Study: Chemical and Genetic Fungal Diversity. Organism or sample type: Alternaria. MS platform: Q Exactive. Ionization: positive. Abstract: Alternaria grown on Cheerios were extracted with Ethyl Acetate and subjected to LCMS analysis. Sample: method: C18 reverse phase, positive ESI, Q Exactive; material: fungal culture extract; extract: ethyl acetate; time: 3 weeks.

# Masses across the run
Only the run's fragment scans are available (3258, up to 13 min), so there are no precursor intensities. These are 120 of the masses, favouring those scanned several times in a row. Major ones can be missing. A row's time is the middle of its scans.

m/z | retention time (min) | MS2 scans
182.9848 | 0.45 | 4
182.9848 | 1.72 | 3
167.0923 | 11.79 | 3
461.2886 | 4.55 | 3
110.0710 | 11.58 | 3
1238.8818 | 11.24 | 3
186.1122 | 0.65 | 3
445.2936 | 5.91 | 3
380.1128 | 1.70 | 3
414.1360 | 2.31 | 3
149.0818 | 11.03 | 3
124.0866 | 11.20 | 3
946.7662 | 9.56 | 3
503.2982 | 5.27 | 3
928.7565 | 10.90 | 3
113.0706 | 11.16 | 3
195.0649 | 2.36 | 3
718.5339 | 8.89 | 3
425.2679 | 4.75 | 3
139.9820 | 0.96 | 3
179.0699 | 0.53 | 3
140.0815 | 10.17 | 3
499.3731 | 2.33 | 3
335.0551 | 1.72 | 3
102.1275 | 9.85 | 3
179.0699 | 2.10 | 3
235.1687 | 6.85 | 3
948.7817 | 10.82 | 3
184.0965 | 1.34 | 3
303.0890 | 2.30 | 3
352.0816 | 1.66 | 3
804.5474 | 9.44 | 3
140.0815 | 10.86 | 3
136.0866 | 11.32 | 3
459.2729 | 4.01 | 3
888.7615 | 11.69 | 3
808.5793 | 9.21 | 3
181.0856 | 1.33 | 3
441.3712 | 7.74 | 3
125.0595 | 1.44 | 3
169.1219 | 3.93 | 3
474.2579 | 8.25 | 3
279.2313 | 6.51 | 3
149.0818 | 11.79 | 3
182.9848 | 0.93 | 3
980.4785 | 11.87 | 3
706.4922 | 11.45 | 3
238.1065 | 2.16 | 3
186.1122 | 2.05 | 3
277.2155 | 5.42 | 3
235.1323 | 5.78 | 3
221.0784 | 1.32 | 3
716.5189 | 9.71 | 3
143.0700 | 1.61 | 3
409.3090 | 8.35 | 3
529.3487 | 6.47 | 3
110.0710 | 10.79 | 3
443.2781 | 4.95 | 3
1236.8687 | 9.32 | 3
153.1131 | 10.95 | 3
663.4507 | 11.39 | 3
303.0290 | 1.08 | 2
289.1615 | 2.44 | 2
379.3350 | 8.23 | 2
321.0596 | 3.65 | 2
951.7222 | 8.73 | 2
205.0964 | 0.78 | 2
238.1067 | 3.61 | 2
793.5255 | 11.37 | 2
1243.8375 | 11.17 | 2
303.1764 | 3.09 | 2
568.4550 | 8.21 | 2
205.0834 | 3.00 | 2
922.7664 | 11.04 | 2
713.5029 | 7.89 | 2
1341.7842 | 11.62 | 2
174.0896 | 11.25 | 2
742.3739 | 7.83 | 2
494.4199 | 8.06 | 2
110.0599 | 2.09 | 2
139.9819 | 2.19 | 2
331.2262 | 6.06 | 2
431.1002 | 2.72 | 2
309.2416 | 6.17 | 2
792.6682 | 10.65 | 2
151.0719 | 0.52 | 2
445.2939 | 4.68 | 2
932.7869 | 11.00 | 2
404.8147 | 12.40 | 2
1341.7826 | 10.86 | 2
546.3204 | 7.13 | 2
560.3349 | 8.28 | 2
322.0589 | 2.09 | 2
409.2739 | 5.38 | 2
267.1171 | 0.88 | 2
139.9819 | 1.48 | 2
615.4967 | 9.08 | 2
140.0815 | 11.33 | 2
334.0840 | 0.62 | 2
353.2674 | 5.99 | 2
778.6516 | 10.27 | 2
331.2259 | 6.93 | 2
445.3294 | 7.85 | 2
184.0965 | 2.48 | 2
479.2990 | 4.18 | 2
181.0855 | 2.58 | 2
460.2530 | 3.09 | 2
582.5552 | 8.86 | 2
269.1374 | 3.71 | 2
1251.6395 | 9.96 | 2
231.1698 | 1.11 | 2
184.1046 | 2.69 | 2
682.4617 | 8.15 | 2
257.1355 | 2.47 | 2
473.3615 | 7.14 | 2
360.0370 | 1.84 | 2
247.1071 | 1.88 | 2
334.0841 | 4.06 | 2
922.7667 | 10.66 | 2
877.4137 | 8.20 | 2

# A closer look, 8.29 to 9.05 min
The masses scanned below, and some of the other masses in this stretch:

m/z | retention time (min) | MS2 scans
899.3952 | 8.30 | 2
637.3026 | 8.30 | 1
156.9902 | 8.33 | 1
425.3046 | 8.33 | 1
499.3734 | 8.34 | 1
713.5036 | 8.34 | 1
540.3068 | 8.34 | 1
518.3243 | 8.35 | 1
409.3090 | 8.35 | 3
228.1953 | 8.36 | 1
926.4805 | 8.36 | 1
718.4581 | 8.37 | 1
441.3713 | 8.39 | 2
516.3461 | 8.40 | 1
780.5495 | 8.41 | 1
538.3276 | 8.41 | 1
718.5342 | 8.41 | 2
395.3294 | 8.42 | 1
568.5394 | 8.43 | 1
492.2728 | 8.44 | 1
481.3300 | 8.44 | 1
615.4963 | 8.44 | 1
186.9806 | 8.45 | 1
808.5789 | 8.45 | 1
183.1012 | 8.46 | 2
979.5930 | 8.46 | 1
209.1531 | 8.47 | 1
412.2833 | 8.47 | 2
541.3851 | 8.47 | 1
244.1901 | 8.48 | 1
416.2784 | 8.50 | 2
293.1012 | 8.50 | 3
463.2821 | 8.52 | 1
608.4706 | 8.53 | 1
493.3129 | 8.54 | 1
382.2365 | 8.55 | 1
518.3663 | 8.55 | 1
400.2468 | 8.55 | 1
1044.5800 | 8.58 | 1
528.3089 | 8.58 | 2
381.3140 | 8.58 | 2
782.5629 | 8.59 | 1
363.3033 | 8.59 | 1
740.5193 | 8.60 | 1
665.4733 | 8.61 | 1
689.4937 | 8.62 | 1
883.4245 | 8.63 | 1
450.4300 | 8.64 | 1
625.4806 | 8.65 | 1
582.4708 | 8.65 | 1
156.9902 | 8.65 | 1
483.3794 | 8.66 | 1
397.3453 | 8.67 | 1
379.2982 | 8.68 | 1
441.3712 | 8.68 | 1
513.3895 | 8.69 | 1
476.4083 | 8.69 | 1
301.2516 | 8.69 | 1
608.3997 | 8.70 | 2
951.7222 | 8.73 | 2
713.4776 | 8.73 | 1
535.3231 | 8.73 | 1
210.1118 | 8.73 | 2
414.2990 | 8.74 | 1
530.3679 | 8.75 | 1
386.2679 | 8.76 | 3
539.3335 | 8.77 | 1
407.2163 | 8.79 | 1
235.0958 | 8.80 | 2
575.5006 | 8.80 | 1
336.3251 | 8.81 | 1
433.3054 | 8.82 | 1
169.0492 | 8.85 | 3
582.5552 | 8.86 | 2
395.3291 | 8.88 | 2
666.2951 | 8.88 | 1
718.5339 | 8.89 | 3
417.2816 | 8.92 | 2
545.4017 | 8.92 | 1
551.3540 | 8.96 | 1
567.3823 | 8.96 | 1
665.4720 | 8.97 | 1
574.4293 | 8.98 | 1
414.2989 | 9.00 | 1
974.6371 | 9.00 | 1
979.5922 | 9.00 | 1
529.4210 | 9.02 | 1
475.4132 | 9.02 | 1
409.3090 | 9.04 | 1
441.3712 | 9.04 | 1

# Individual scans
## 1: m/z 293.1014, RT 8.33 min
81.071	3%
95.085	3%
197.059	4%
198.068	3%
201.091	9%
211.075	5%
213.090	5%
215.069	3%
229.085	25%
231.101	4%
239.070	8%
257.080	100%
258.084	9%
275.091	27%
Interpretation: [M+H]+, C15H16O6, C1(=O)OC2(C)CC(O)C(O)C=C2c2cc(OC)cc(O)c21, Altenuene [level 2].
Assigned peaks:
  275.091 C15H15O5+
  257.080 C15H13O4+
  239.070 C15H11O3+
  231.101 C14H15O3+
  229.085 C14H13O3+
  215.069 C13H11O3+
  213.090 C14H13O2+
  211.075 C14H11O2+
  201.091 C13H13O2+
  197.059 C13H9O2+

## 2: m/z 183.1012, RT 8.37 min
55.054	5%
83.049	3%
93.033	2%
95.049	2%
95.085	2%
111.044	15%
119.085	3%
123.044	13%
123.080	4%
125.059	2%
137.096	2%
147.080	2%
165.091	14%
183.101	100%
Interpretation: Composition C10H15O3+; not identified further.
Assigned peaks:
  183.101 C10H15O3+ precursor
  165.091 C10H13O2+
  147.080 C10H11O+
  137.096 C9H13O+
  125.059 C7H9O2+
  123.080 C8H11O+
  123.044 C7H7O2+
  119.085 C9H11+
  111.044 C6H7O2+
  95.085 C7H11+
  95.049 C6H7O+
  93.033 C6H5O+
  83.049 C5H7O+
  55.054 C4H7+

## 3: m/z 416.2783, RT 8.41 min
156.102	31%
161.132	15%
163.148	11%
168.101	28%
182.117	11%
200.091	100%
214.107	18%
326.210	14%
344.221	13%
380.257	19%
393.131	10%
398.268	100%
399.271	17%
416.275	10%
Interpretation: Level 3: related to the [M+H]+ ion of a known compound, CCC(C)c1c(O)c(C(=O)C2C3C(C)CC(C)CC3C=CC2C2(C)OC2C)c(O)n1C, with -CH2 (-14.0157 Da). So [M+H]+ of C25H37NO4. Reads as one CH2 fewer (demethylated form or lower homolog). The link is tentative.
Assigned peaks:
  416.275 C25H38NO4+ precursor
  398.268 C25H36NO3+
  380.257 C25H34NO2+
  344.221 C21H30NO3+
  326.210 C21H28NO2+
  214.107 C10H16NO4+
  200.091 C9H14NO4+
  182.117 C10H16NO2+
  168.101 C9H14NO2+
  163.148 C12H19+
  161.132 C12H17+
  156.102 C8H14NO2+

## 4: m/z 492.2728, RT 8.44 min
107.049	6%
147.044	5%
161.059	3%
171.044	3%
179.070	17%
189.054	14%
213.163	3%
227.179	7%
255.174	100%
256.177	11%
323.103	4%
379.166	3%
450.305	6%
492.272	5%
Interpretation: Best ion formula, uncertain: C30H38NO5+.
Assigned peaks:
  492.272 C30H38NO5+ precursor
  255.174 C18H23O+
  227.179 C17H23+
  189.054 C11H9O3+
  179.070 C10H11O3+
  147.044 C9H7O2+
  107.049 C7H7O+

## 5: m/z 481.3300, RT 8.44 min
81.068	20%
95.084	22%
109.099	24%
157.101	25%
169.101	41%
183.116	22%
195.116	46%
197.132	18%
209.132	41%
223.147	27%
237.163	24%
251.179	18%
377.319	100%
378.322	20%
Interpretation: Ranked ion formulas (unconfirmed): C31H45O4+ 0.50. If right, neutral C31H44O4, [M+H]+. Under C31H45O4+: peaks explained: 377.319 C28H41+, 251.179 C19H23+, 237.163 C18H21+, 223.147 C17H19+, 209.132 C16H17+, 197.132 C15H17+, 195.116 C15H15+, 183.116 C14H15+, 169.101 C13H13+, 157.101 C12H13+.

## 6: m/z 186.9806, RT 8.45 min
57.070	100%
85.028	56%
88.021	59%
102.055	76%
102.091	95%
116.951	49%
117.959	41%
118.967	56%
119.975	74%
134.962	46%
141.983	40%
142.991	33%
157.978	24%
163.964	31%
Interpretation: Losses from the precursor: CO2 to 142.991.

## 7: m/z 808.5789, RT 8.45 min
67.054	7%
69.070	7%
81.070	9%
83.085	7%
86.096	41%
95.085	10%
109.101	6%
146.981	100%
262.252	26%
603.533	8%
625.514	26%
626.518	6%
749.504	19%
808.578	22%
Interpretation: Ion C44H84NNaO8P+, likely [M+Na]+ of C44H84NO8P; structure open. Class: Glycerophospholipids.
Assigned peaks:
  808.578 C44H84NNaO8P+ precursor
  262.252 C18H32N+
  146.981 C2H5NaO4P+
  109.101 C8H13+
  95.085 C7H11+
  86.096 C5H12N+
  83.085 C6H11+
  81.070 C6H9+
  69.070 C5H9+
  67.054 C5H7+

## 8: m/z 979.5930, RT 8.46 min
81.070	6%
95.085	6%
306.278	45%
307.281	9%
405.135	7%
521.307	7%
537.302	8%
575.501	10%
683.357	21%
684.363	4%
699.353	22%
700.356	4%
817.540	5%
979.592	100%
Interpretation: Losses from the precursor: C6H10O5 to 817.540. Fragments with one fitting formula: 95.085 C7H11+, 81.070 C6H9+.

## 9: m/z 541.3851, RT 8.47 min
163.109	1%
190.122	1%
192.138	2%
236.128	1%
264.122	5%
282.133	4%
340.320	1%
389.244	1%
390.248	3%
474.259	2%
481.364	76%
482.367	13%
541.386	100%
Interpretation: Best ion formula, uncertain: C32H54NaO5+.
Possible structures for C32H54O5 [M+Na]+ (probability):
  CC(=O)OC1CC2C3(C)CCC(O)C(C)(C)C3CCC2(C)C2(C)CCC(C3(C)CCC(C(C)(C)O)O3)C12 (0.35)
  CC(=O)OC1CC2C(C3(C)CCC(C(C)(C)O)O3)CCC2(C)C2(C)CCC3C(C)(C)C(O)CCC3(C)C12 (0.24)
  other (0.41)
Assigned peaks:
  541.386 C32H54NaO5+ precursor
  481.364 C30H50NaO3+

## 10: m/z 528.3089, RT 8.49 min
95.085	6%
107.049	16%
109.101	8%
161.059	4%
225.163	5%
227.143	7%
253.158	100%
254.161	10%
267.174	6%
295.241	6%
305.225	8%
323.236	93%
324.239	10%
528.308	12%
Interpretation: Composition C34H42NO4+; not identified further.
Assigned peaks:
  528.308 C34H42NO4+ precursor
  323.236 C23H31O+
  305.225 C23H29+
  295.241 C22H31+
  267.174 C19H23O+
  253.158 C18H21O+
  227.143 C16H19O+
  225.163 C17H21+
  161.059 C10H9O2+
  109.101 C8H13+
  107.049 C7H7O+
  95.085 C7H11+

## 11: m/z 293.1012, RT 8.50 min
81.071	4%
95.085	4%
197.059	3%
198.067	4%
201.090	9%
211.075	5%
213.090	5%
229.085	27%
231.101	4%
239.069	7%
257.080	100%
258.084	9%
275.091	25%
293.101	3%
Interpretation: Formula C15H16O6, ion [M+H]+. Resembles Altenuene (COc1cc(O)c2c(c1)C1=CC(O)C(O)CC1(C)OC2=O) but not peak for peak; possibly an isomer.
Assigned peaks:
  293.101 C15H17O6+ precursor
  275.091 C15H15O5+
  257.080 C15H13O4+
  239.069 C15H11O3+
  231.101 C14H15O3+
  229.085 C14H13O3+
  213.090 C14H13O2+
  211.075 C14H11O2+
  201.090 C13H13O2+
  197.059 C13H9O2+

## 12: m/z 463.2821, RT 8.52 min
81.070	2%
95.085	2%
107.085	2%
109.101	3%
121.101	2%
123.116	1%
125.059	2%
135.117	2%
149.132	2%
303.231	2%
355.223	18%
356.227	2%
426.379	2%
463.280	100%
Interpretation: Ion C28H40NaO4+, likely [M+Na]+ of C28H40O4; structure open. This scan alone may not settle the call.
Possible structures for C28H40O4 [M+Na]+ (probability):
  Jiangxienone, CC(C)C(C)C=CC(C)C1CCC2C(=CC(=O)OC3(C)CCC=CC3=O)C(=O)CCC21C (0.23)
  CCCCCC=CCC1OC1C=CC(CC=CCCCC(=O)OC)OCc1ccccc1 (0.04)
  C=CC1(C)CC(O)C2(C)C(C)CCC3(CCC(=O)C32)C(C)C1OCOCc1ccccc1 (0.03)
  other (0.70)
Assigned peaks:
  463.280 C28H40NaO4+ precursor
  355.223 C21H32NaO3+
  303.231 C20H31O2+
  149.132 C11H17+
  135.117 C10H15+
  125.059 C7H9O2+
  123.116 C9H15+
  121.101 C9H13+
  109.101 C8H13+
  107.085 C8H11+
  95.085 C7H11+
  81.070 C6H9+

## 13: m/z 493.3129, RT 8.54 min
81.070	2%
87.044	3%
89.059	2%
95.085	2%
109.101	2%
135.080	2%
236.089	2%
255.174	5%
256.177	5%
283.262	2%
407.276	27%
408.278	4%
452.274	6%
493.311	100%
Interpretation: Fragments with one fitting formula: 135.080 C9H11O+, 109.101 C8H13+, 95.085 C7H11+, 89.059 C4H9O2+, 87.044 C4H7O2+, 81.070 C6H9+.

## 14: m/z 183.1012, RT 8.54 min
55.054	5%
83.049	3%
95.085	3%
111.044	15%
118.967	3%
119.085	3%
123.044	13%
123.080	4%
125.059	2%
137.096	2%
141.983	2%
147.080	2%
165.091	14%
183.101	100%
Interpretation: Composition C10H15O3+; not identified further.
Assigned peaks:
  183.101 C10H15O3+ precursor
  165.091 C10H13O2+
  147.080 C10H11O+
  137.096 C9H13O+
  125.059 C7H9O2+
  123.080 C8H11O+
  123.044 C7H7O2+
  119.085 C9H11+
  111.044 C6H7O2+
  95.085 C7H11+
  83.049 C5H7O+
  55.054 C4H7+

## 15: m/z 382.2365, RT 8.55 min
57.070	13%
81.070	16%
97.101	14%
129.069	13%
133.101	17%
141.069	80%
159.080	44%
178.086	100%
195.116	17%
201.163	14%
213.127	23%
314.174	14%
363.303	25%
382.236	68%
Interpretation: Best ion formula, uncertain: C24H32NO3+.
Assigned peaks:
  382.236 C24H32NO3+ precursor
  314.174 C19H24NO3+
  213.127 C15H17O+
  201.163 C15H21+
  195.116 C15H15+
  178.086 C10H12NO2+
  159.080 C11H11O+
  141.069 C11H9+
  133.101 C10H13+
  129.069 C10H9+
  97.101 C7H13+
  81.070 C6H9+
  57.070 C4H9+

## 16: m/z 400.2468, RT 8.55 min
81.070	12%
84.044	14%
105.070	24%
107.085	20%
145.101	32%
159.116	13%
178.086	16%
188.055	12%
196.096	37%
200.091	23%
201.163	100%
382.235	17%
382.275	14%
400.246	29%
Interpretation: C24H33NO4, [M+H]+: Altersetin or an isomer (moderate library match). CC=CC=CC1C=CC2CC(C)CCC2C1(C)C(O)=C1C(=O)C(C(C)O)N=C1O Alternative with the same formula: CC=CC=CC1C=CC2CC(C)CCC2C1(C)C(=O)c1c(O)[nH]c(C(C)O)c1O.
Assigned peaks:
  400.246 C24H34NO4+ precursor
  382.235 C24H32NO3+
  201.163 C15H21+
  196.096 C10H14NO3+
  178.086 C10H12NO2+
  159.116 C12H15+
  145.101 C11H13+
  107.085 C8H11+
  105.070 C8H9+
  84.044 C4H6NO+
  81.070 C6H9+

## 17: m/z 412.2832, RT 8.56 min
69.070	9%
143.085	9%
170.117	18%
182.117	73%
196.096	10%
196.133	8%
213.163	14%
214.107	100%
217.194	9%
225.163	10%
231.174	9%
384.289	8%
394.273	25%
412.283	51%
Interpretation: Composition C26H38NO3+; not identified further.
Assigned peaks:
  412.283 C26H38NO3+ precursor
  394.273 C26H36NO2+
  384.289 C25H38NO2+
  231.174 C16H23O+
  225.163 C17H21+
  217.194 C16H25+
  213.163 C16H21+
  196.133 C11H18NO2+
  196.096 C10H14NO3+
  182.117 C10H16NO2+
  170.117 C9H16NO2+
  143.085 C11H11+
  69.070 C5H9+

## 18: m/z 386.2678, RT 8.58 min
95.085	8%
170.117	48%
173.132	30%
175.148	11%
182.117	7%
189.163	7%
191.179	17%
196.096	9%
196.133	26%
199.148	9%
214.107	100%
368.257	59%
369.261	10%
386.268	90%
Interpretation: Ion C24H36NO3+, likely [M+H]+ of C24H35NO3; structure open.
Assigned peaks:
  386.268 C24H36NO3+ precursor
  368.257 C24H34NO2+
  199.148 C15H19+
  196.133 C11H18NO2+
  196.096 C10H14NO3+
  191.179 C14H23+
  189.163 C14H21+
  182.117 C10H16NO2+
  175.148 C13H19+
  173.132 C13H17+
  170.117 C9H16NO2+
  95.085 C7H11+

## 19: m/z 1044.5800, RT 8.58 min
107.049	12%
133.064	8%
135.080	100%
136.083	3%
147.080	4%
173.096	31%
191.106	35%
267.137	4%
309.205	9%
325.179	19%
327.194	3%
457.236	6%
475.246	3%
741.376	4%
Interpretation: Ion C63H82NO12+, likely [M+NH4]+ of C63H78O12; structure open.
Assigned peaks:
  457.236 C30H33O4+
  325.179 C21H25O3+
  309.205 C18H29O4+
  191.106 C12H15O2+
  173.096 C12H13O+
  147.080 C10H11O+
  135.080 C9H11O+
  133.064 C9H9O+
  107.049 C7H7O+

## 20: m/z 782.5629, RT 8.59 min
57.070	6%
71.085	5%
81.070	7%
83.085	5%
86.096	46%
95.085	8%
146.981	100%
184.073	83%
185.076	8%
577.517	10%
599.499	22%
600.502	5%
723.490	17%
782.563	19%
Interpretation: Ion C42H82NNaO8P+, likely [M+Na]+ of C42H82NO8P; structure open.
Assigned peaks:
  782.563 C42H82NNaO8P+ precursor
  723.490 C39H73NaO8P+
  599.499 C37H68NaO4+
  146.981 C2H5NaO4P+
  95.085 C7H11+
  86.096 C5H12N+
  83.085 C6H11+
  81.070 C6H9+
  71.085 C5H11+
  57.070 C4H9+

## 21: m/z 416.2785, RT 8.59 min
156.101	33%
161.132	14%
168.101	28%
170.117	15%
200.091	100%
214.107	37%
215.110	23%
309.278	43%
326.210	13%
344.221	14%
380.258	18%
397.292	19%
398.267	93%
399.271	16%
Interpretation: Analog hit: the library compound | CCC(C)c1c(O)c(C(=O)C2C3C(C)CC(C)CC3C=CC2C2(C)OC2C)c(O)n1C | [M+H]+ | delta -14.0157 | -CH2. Formula C25H37NO4, [M+H]+. The scaffold is a hypothesis.
Assigned peaks:
  398.267 C25H36NO3+
  380.258 C25H34NO2+
  344.221 C21H30NO3+
  326.210 C21H28NO2+
  214.107 C10H16NO4+
  200.091 C9H14NO4+
  170.117 C9H16NO2+
  168.101 C9H14NO2+
  161.132 C12H17+
  156.101 C8H14NO2+

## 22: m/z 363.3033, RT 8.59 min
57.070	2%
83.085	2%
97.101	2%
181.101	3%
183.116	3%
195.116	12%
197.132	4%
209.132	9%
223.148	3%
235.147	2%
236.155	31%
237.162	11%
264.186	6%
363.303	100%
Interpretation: Best ion formula, uncertain: C27H39+.
Assigned peaks:
  363.303 C27H39+ precursor
  264.186 C20H24+•
  236.155 C18H20+•
  235.147 C18H19+
  223.148 C17H19+
  209.132 C16H17+
  197.132 C15H17+
  195.116 C15H15+
  183.116 C14H15+
  181.101 C14H13+
  97.101 C7H13+
  83.085 C6H11+
  57.070 C4H9+

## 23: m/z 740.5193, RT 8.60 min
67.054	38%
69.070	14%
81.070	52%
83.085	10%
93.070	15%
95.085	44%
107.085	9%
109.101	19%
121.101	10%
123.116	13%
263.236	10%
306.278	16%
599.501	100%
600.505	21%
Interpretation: phosphatidylethanolamine; PE 36:4; C41H74NO8P; [M+H]+.
Assigned peaks:
  599.501 C39H67O4+
  306.278 C20H36NO+
  263.236 C18H31O+
  123.116 C9H15+
  121.101 C9H13+
  109.101 C8H13+
  107.085 C8H11+
  95.085 C7H11+
  93.070 C7H9+
  83.085 C6H11+
  81.070 C6H9+
  69.070 C5H9+
  67.054 C5H7+

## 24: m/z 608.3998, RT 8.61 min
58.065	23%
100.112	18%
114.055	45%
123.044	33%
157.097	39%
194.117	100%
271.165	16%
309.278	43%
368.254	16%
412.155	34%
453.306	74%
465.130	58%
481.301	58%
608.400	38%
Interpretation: Ion C31H54N5O7+, likely [M+H]+ of C31H53N5O7; structure open. Class: Peptidomimetics.
Possible structures for C31H53N5O7 [M+H]+ (probability):
  CCC(C)C1NC(=O)C2CCCN2C(=O)C(C(C)CC)OC(=O)CCNC(=O)C(C)N(C)C(=O)C(C(C)CC)N(C)C1=O (0.10)
  CCC(C)C1N=C(O)C2CCCN2C(=O)C(CC(C)C)OC(=O)CCN=C(O)C(C)N(C)C(=O)C(C(C)CC)N(C)C1=O (0.05)
  other (0.85)
Assigned peaks:
  608.400 C31H54N5O7+ precursor
  481.301 C24H41N4O6+
  453.306 C23H41N4O5+
  368.254 C19H34N3O4+
  309.278 C20H37O2+
  271.165 C13H23N2O4+
  194.117 C11H16NO2+
  157.097 C7H13N2O2+
  123.044 C7H7O2+
  114.055 C5H8NO2+
  100.112 C6H14N+
  58.065 C3H8N+

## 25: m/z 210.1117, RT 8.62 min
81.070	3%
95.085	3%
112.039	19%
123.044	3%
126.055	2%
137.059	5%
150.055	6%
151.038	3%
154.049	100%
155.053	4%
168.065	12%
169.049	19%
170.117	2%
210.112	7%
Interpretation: Ion C11H16NO3+, likely [M+H]+ of C11H15NO3; structure open.
Assigned peaks:
  210.112 C11H16NO3+ precursor
  168.065 C8H10NO3+
  154.049 C7H8NO3+
  150.055 C8H8NO2+
  137.059 C8H9O2+
  112.039 C5H6NO2+

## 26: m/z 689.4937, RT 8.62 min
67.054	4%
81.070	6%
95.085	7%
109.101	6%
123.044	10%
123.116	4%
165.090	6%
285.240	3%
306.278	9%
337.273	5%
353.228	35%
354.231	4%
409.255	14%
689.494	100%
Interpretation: Best ion formula, uncertain: C39H70NaO8+. This ion alone may not settle the call.
Assigned peaks:
  689.494 C39H70NaO8+ precursor
  409.255 C21H38NaO6+
  353.228 C18H34NaO5+
  337.273 C21H37O3+
  165.090 C10H13O2+
  123.116 C9H15+
  123.044 C7H7O2+
  109.101 C8H13+
  95.085 C7H11+
  81.070 C6H9+
  67.054 C5H7+

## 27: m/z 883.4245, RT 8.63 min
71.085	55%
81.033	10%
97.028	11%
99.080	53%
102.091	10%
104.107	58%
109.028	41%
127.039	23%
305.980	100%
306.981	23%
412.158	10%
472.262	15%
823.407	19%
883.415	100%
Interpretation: Fragments with one fitting formula: 127.039 C6H7O3+, 109.028 C6H5O2+, 104.107 C5H14NO+, 102.091 C5H12NO+, 99.080 C6H11O+, 97.028 C5H5O2+, 81.033 C5H5O+, 71.085 C5H11+. Often a marker: 104.107 (choline); isomers are possible.

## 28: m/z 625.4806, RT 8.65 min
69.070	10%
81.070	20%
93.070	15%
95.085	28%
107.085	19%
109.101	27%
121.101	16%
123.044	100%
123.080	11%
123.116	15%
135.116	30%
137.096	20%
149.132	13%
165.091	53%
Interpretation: Ranked ion formulas (unconfirmed): C40H65O5+ 0.88. Under C40H65O5+: assigned ions: 165.091 C10H13O2+, 149.132 C11H17+, 137.096 C9H13O+, 135.116 C10H15+, 123.116 C9H15+, 123.080 C8H11O+, 123.044 C7H7O2+, 121.101 C9H13+, 109.101 C8H13+, 107.085 C8H11+, 95.085 C7H11+, 93.070 C7H9+, 81.070 C6H9+, 69.070 C5H9+. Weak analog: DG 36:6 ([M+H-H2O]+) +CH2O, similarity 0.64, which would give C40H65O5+.

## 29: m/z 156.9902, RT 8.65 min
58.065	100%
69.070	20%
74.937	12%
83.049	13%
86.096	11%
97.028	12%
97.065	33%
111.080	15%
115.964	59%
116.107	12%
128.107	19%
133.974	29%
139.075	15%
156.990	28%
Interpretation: Unassigned.

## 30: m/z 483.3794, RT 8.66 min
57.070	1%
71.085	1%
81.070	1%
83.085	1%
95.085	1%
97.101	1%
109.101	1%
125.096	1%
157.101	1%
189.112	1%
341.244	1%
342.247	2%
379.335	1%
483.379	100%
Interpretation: Best ion formula, uncertain: C30H52NaO3+. This ion alone may not settle the call.
Assigned peaks:
  483.379 C30H52NaO3+ precursor
  379.335 C28H43+
  341.244 C21H34NaO2+
  157.101 C12H13+
  125.096 C8H13O+
  109.101 C8H13+
  97.101 C7H13+
  95.085 C7H11+
  83.085 C6H11+
  81.070 C6H9+
  71.085 C5H11+
  57.070 C4H9+

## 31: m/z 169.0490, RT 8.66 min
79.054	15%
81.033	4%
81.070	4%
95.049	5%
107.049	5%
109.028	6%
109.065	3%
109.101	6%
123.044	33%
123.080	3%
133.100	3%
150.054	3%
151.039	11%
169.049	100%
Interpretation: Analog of 2-(hydroxymethyl)benzoic acid (O=C(O)c1ccccc1CO); mass difference +15.9949, +O. Likely C8H8O4, observed as [M+H]+. Most simply an extra oxygen (hydroxylated or oxidized form), position undetermined. The link is tentative.
Assigned peaks:
  169.049 C8H9O4+ precursor
  151.039 C8H7O3+
  123.044 C7H7O2+
  109.028 C6H5O2+
  107.049 C7H7O+
  95.049 C6H7O+
  81.070 C6H9+
  81.033 C5H5O+
  79.054 C6H7+

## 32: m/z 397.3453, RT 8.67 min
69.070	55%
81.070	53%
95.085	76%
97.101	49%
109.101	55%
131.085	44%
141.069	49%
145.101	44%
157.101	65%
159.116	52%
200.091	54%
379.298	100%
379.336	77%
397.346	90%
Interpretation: Composition C28H45O+; not identified further.
Assigned peaks:
  397.346 C28H45O+ precursor
  379.336 C28H43+
  159.116 C12H15+
  157.101 C12H13+
  145.101 C11H13+
  141.069 C11H9+
  131.085 C10H11+
  109.101 C8H13+
  97.101 C7H13+
  95.085 C7H11+
  81.070 C6H9+
  69.070 C5H9+

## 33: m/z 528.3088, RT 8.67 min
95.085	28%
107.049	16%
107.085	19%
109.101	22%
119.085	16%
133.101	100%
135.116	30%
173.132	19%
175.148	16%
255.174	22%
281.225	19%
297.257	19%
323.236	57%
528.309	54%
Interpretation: Ion C34H42NO4+, likely [M+H]+ of C34H41NO4; structure open.
Possible structures for C34H41NO4 [M+H]+ (probability):
  Phomapyrrolidone B, CC1=CC2(C)C(=C(C)C3C4CC(C)CC(C)C4C4Oc5ccc(cc5)CC5C(O)=NC(=O)C5C(=O)C2C43)C1C (0.09)
  CC1=CC2(C)C(=C(C)C3C4CC(C)CC(C)C4C4Oc5ccc(cc5)CC5(O)C=C(C(=O)C2C43)C(O)=N5)C1C (0.08)
  C=CC(C)=CC1(C)C=C(C)C2C3CC(C)CC(C)C3C3Oc4ccc(cc4)CC4C(=O)NC(=O)C4C(=O)C1C32 (0.04)
  other (0.79)
Assigned peaks:
  528.309 C34H42NO4+ precursor
  323.236 C23H31O+
  297.257 C22H33+
  281.225 C21H29+
  255.174 C18H23O+
  175.148 C13H19+
  173.132 C13H17+
  135.116 C10H15+
  133.101 C10H13+
  119.085 C9H11+
  109.101 C8H13+
  107.085 C8H11+
  107.049 C7H7O+
  95.085 C7H11+

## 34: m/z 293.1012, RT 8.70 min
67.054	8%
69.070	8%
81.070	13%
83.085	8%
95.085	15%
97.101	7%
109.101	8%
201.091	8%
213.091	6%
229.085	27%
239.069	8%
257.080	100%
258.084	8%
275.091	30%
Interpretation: Level 3: C15H16O6 | [M+H]+ | Altenuene or isomer | c12cc(OC)cc(O)c1C(=O)OC1(C)CC(O)C(O)C=C21.
Assigned peaks:
  275.091 C15H15O5+
  257.080 C15H13O4+
  239.069 C15H11O3+
  229.085 C14H13O3+
  213.091 C14H13O2+
  201.091 C13H13O2+

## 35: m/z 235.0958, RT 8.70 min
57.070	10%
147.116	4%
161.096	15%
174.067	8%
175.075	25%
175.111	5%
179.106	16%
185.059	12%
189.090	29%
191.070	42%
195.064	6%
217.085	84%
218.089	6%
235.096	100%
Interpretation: Ion C13H15O4+, likely [M+H]+ of C13H14O4; structure open.
Assigned peaks:
  235.096 C13H15O4+ precursor
  217.085 C13H13O3+
  195.064 C10H11O4+
  191.070 C11H11O3+
  189.090 C12H13O2+
  185.059 C12H9O2+
  179.106 C11H15O2+
  175.075 C11H11O2+
  161.096 C11H13O+
  147.116 C11H15+
  57.070 C4H9+

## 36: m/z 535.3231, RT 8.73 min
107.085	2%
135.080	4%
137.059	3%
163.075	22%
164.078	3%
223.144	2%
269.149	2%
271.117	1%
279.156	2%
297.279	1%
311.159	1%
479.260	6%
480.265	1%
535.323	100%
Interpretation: Ion C28H48NaO8+, likely [M+Na]+ of C28H48O8; structure open. This ion alone may not settle the call.
Assigned peaks:
  535.323 C28H48NaO8+ precursor
  479.260 C24H40NaO8+
  279.156 C14H24NaO4+
  271.117 C13H19O6+
  163.075 C10H11O2+
  137.059 C8H9O2+
  135.080 C9H11O+
  107.085 C8H11+

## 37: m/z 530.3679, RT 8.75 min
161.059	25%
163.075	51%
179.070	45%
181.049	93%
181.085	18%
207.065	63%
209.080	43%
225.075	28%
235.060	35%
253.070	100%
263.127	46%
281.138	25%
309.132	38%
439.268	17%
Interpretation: Elutes with scan 36, and the two masses fit one molecule, C28H48O8, as [M+Na]+ there and [M+NH4]+ here. The ion is then C28H52NO8+.
Assigned peaks:
  281.138 C15H21O5+
  263.127 C15H19O4+
  253.070 C12H13O6+
  235.060 C12H11O5+
  225.075 C11H13O5+
  209.080 C11H13O4+
  207.065 C11H11O4+
  181.085 C10H13O3+
  181.049 C9H9O4+
  179.070 C10H11O3+
  163.075 C10H11O2+
  161.059 C10H9O2+

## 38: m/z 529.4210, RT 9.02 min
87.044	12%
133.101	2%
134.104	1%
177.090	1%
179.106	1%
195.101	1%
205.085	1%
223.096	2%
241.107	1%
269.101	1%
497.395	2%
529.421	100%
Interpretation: Losses from the precursor: CH4O to 497.395. Fragments with one fitting formula: 133.101 C10H13+, 87.044 C4H7O2+. Ranked ion formulas (unconfirmed): C29H57N2O6+ 0.22; C32H58NaO4+ 0.18.

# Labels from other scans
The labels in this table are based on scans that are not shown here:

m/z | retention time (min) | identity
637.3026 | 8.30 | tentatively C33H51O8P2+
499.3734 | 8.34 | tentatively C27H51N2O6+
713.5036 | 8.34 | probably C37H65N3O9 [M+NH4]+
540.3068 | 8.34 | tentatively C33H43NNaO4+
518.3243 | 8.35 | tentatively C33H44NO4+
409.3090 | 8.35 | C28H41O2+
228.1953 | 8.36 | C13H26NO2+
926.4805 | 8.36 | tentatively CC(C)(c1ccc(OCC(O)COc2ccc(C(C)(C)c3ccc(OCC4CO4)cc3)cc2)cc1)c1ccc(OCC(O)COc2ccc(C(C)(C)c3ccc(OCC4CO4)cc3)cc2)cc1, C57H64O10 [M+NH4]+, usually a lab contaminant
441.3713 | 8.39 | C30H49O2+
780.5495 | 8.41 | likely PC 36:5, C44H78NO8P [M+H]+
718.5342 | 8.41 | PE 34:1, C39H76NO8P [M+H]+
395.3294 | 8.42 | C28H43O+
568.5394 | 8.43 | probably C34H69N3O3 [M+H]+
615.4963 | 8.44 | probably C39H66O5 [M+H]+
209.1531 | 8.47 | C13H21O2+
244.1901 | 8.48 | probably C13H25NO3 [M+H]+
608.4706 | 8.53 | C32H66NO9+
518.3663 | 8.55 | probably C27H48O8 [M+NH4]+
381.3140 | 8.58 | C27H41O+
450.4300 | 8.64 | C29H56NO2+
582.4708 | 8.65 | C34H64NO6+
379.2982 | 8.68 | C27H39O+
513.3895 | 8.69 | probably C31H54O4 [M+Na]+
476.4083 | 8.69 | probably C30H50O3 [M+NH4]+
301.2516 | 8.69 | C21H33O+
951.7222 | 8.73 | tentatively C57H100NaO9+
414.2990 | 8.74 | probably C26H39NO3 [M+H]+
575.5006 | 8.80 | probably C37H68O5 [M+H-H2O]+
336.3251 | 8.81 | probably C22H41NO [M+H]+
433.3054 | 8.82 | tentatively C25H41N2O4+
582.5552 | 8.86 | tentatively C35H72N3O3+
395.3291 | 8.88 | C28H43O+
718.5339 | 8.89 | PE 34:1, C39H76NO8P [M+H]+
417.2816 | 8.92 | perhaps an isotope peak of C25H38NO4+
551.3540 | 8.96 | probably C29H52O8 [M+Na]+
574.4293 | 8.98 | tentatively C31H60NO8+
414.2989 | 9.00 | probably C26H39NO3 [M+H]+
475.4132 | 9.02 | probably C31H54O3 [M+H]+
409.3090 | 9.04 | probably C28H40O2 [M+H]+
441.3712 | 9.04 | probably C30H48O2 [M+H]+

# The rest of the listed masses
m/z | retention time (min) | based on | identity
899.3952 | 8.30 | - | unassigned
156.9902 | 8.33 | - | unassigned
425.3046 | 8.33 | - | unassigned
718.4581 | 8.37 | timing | probably [M+Na]+ of the molecule that gives 713.5036 (C37H65N3O9)
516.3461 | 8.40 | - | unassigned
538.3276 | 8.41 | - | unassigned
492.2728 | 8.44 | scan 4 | tentatively C30H38NO5+
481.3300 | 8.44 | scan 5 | unassigned
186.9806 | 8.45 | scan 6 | unassigned
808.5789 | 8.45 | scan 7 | probably C44H84NO8P [M+Na]+
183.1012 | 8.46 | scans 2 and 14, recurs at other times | C10H15O3+ (perhaps background, or a peak's tail)
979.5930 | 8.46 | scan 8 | unassigned
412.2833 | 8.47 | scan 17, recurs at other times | C26H38NO3+ (perhaps background, or a peak's tail)
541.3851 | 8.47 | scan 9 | tentatively C32H54NaO5+
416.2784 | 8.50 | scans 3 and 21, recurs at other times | probably C25H37NO4 [M+H]+ (perhaps background, or a peak's tail)
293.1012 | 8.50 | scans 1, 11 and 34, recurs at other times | putatively Altenuene, C15H16O6 [M+H]+ (perhaps background, or a peak's tail)
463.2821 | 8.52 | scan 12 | probably C28H40O4 [M+Na]+
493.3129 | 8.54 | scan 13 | unassigned
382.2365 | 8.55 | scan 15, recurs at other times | tentatively C24H32NO3+ (perhaps background, or a peak's tail)
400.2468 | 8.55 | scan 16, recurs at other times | tentatively Altersetin or an isomer, C24H33NO4 [M+H]+ (perhaps background, or a peak's tail)
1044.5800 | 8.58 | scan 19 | probably C63H78O12 [M+NH4]+
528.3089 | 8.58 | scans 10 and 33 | probably C34H41NO4 [M+H]+
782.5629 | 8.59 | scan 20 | probably C42H82NO8P [M+Na]+
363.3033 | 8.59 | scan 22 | tentatively C27H39+
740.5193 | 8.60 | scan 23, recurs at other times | PE 36:4, C41H74NO8P [M+H]+ (perhaps background, or a peak's tail)
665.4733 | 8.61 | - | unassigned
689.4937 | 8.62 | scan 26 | tentatively C39H70NaO8+
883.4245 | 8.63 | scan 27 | unassigned
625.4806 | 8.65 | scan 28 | unassigned
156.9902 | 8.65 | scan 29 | unassigned
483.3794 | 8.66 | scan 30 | tentatively C30H52NaO3+
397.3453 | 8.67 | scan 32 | C28H45O+
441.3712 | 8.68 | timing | probably [M+H-H2O]+ of the molecule that gives 476.4083 (C30H50O3)
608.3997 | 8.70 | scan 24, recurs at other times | probably C31H53N5O7 [M+H]+ (perhaps background, or a peak's tail)
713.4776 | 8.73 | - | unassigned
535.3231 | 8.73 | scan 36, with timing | probably [M+Na]+ of the molecule that gives 530.3679 (C28H48O8)
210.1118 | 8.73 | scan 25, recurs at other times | probably C11H15NO3 [M+H]+ (perhaps background, or a peak's tail)
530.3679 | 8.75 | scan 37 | probably C28H48O8 [M+NH4]+
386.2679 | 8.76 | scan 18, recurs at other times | probably C24H35NO3 [M+H]+ (perhaps background, or a peak's tail)
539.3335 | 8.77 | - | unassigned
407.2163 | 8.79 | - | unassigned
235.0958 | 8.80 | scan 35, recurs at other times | probably C13H14O4 [M+H]+ (perhaps background, or a peak's tail)
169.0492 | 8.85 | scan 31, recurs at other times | probably C8H8O4 [M+H]+ (perhaps background, or a peak's tail)
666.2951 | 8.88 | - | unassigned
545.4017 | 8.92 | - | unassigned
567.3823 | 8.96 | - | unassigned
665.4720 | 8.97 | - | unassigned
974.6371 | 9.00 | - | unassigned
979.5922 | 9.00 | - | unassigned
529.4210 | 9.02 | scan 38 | unassigned

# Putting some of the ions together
- At 8.34 min, 2 masses probably come from one molecule, C37H65N3O9: 713.5036 [M+NH4]+ and 718.4581 [M+Na]+.
- At 8.69 min, 2 masses probably come from one molecule, C30H50O3: 476.4083 [M+NH4]+ and 441.3712 [M+H-H2O]+.
- At 8.75 min, 2 masses probably come from one molecule, C28H48O8: 530.3679 [M+NH4]+ and 535.3231 [M+Na]+.